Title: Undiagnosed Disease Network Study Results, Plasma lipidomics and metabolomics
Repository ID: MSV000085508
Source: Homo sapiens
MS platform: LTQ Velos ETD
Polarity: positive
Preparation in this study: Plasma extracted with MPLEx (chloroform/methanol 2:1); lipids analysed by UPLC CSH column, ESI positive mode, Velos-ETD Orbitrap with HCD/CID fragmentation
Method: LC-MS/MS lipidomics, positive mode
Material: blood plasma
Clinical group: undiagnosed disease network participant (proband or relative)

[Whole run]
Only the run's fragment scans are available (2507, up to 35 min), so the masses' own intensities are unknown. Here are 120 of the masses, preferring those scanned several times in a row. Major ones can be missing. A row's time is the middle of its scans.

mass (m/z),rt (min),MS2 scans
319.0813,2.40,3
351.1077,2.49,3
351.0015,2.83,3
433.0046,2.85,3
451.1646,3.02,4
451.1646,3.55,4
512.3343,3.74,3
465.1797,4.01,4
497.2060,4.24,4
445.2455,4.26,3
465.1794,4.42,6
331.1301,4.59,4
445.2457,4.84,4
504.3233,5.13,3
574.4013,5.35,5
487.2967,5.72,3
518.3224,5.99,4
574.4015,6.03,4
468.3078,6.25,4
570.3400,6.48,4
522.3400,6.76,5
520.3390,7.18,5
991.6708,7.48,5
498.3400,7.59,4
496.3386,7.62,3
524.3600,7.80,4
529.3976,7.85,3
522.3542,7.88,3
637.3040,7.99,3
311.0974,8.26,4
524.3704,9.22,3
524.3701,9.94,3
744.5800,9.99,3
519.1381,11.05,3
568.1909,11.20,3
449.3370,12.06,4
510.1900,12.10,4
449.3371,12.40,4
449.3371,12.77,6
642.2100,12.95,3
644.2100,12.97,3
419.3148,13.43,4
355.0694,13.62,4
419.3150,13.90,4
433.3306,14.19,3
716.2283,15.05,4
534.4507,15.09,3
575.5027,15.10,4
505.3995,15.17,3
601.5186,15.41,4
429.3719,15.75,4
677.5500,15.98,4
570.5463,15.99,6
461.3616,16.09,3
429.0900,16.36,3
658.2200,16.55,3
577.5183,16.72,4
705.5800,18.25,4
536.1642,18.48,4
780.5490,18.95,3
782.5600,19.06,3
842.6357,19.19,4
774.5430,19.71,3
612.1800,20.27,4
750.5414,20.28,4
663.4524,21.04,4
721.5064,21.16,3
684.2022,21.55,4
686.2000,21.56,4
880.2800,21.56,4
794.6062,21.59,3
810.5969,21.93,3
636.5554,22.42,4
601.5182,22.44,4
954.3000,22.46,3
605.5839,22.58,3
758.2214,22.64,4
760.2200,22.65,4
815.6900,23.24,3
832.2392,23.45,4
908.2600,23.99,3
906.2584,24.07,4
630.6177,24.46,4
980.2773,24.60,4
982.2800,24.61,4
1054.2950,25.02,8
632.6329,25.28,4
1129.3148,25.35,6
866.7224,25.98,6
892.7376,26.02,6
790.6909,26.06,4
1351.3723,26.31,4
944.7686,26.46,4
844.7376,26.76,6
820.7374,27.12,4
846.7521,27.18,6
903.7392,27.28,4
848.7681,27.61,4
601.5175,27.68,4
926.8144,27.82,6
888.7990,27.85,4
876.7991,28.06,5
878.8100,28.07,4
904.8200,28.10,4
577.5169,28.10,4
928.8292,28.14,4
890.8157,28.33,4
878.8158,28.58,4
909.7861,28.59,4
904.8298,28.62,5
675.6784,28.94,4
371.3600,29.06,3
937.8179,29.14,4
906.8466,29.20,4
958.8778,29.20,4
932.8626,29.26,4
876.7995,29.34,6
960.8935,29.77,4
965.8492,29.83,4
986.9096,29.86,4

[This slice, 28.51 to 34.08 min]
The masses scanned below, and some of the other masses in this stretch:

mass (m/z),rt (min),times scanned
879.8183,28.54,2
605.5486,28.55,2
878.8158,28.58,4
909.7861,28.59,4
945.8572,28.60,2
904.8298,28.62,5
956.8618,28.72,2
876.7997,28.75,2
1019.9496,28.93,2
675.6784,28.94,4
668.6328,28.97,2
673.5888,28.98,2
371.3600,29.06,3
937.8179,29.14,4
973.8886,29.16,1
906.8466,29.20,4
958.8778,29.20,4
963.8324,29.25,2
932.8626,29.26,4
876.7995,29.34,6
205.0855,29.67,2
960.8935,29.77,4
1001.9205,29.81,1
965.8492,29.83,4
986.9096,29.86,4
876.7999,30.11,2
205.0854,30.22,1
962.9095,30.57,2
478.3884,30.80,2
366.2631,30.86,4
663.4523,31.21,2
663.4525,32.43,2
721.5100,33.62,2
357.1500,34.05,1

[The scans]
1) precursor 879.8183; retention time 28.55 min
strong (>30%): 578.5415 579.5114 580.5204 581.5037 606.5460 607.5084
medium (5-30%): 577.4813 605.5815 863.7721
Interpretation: Ion formula probably C55H108NO6+. What was isolated is the M+1 isotope of that ion.

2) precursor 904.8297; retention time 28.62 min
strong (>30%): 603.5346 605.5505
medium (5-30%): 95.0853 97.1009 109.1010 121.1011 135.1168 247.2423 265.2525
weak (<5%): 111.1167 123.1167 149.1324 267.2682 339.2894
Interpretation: Level 3: TG 54:2 | C57H106O6 | [M+NH4]+.
Assigned peaks:
  95.0853 C7H11+
  97.1009 C7H13+
  109.1010 C8H13+
  121.1011 C9H13+
  135.1168 C10H15+
  247.2423 C18H31+
  265.2525 C18H33O+
  603.5346 C39H71O4+
  605.5505 C39H73O4+

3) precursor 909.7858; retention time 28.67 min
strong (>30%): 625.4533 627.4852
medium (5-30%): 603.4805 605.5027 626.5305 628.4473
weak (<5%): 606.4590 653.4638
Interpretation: Comes out with scan 2, and together they fit one molecule, C57H106O6, as [M+NH4]+ there and [M+Na]+ here. That would make the ion C57H106NaO6+.

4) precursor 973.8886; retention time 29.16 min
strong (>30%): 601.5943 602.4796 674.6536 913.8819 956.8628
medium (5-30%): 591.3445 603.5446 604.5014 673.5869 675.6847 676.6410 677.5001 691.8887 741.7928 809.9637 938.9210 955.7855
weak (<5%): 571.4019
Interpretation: Ion formula probably C61H117N2O6+. This ion alone may not settle the call.

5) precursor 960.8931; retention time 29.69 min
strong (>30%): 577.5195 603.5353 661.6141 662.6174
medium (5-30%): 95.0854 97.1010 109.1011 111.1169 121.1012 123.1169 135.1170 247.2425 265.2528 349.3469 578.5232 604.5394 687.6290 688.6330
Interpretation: Lipid: TG 58:2 (C61H114O6, [M+NH4]+).
Assigned peaks:
  95.0854 C7H11+
  97.1010 C7H13+
  109.1011 C8H13+
  111.1169 C8H15+
  121.1012 C9H13+
  123.1169 C9H15+
  135.1170 C10H15+
  247.2425 C18H31+
  265.2528 C18H33O+
  349.3469 C24H45O+
  577.5195 C37H69O4+
  603.5353 C39H71O4+
  661.6141 C43H81O4+
  687.6290 C45H83O4+

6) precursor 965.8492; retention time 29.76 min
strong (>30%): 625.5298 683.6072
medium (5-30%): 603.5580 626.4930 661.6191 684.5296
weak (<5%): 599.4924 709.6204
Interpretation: Elutes with scan 5, and together they fit one molecule, C61H114O6, as [M+NH4]+ there and [M+Na]+ here. The ion is then C61H114NaO6+.

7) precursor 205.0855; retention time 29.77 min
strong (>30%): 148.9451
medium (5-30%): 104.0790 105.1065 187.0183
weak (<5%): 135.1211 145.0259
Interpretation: Composition C12H13O3+; not identified further. This scan alone may not settle the call. Some main peaks are unassigned, so the spectrum may be mixed.

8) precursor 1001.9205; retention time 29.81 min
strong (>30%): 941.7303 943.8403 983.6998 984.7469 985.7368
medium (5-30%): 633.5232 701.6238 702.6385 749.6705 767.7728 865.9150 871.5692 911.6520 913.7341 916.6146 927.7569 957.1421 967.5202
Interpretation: Ion formula probably C63H121N2O6+. This ion alone may not settle the call.

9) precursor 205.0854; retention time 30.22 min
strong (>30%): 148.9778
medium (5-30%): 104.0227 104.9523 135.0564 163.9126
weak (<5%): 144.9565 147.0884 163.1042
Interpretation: Ion formula probably C12H13O3+. This scan alone may not settle the call. Some main peaks are unassigned, so the spectrum may be mixed.

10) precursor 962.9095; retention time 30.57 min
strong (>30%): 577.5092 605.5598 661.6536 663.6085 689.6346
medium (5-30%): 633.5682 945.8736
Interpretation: Ion formula probably C61H120NO6+. This scan alone may not settle the call.

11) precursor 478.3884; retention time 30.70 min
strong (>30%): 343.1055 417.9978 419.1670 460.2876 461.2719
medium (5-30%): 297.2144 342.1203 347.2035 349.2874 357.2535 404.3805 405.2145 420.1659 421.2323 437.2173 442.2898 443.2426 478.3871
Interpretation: Ion formula probably C29H52NO4+. This scan alone may not settle the call. Some main peaks are unassigned, so the spectrum may be mixed.

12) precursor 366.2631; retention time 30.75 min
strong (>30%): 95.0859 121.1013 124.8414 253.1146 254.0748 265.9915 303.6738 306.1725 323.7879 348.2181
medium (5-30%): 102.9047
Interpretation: Ion formula probably C21H36NO4+.

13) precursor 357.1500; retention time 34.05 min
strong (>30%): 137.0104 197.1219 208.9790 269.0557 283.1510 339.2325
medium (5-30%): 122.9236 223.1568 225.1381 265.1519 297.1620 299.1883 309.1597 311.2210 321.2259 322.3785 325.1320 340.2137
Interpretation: Mass differences fit C2H2O3 to 283.1510. Formula: undetermined. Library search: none.

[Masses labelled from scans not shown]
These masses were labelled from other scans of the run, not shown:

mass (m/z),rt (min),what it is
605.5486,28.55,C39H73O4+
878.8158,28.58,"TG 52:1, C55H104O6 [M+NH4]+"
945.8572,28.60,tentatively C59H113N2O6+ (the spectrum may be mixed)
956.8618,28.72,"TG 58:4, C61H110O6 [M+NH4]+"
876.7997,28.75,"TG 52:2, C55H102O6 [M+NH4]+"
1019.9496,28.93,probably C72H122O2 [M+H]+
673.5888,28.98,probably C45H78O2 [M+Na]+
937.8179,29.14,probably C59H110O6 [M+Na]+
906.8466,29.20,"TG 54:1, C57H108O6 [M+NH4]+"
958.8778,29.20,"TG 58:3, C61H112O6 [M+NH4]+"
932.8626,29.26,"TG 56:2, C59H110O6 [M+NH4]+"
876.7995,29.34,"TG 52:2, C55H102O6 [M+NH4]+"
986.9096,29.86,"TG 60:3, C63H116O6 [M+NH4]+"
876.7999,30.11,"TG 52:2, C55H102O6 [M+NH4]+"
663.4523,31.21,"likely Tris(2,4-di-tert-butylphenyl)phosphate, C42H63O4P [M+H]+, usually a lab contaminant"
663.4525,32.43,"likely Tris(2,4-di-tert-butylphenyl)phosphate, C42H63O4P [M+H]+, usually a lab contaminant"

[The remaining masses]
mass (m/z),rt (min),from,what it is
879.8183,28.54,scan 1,perhaps an isotope peak of C55H108NO6+
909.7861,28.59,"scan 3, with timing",probably [M+Na]+ of the molecule that gives 904.8298 (TG 54:2)
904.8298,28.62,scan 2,"TG 54:2, C57H106O6 [M+NH4]+"
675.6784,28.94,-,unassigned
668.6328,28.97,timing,probably [M+NH4]+ of the molecule that gives 673.5888 (C45H78O2)
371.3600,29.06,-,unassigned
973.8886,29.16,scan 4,tentatively C61H117N2O6+
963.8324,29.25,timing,probably [M+Na]+ of the molecule that gives 958.8778 (TG 58:3)
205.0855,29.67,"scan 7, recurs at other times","probably C12H13O3+ (the spectrum may be mixed) (perhaps background, or a peak's tail)"
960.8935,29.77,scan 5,"TG 58:2, C61H114O6 [M+NH4]+"
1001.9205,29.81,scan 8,tentatively C63H121N2O6+
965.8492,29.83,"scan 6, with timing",probably [M+Na]+ of the molecule that gives 960.8935 (TG 58:2)
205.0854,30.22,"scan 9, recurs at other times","tentatively C12H13O3+ (the spectrum may be mixed) (perhaps background, or a peak's tail)"
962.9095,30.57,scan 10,tentatively C61H120NO6+
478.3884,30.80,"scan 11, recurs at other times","tentatively C29H52NO4+ (the spectrum may be mixed) (perhaps background, or a peak's tail)"
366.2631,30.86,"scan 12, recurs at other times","tentatively C21H36NO4+ (perhaps background, or a peak's tail)"
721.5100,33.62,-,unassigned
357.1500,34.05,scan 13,unassigned

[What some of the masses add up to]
- At 28.62 min, 2 masses probably come from one molecule, TG 54:2 (C57H106O6): 904.8298 [M+NH4]+ and 909.7861 [M+Na]+.
- At 28.98 min, 2 masses probably come from one molecule, C45H78O2: 673.5888 [M+Na]+ and 668.6328 [M+NH4]+.
- At 29.20 min, 2 masses probably come from one molecule, TG 58:3 (C61H112O6): 958.8778 [M+NH4]+ and 963.8324 [M+Na]+.
- At 29.77 min, 2 masses probably come from one molecule, TG 58:2 (C61H114O6): 960.8935 [M+NH4]+ and 965.8492 [M+Na]+.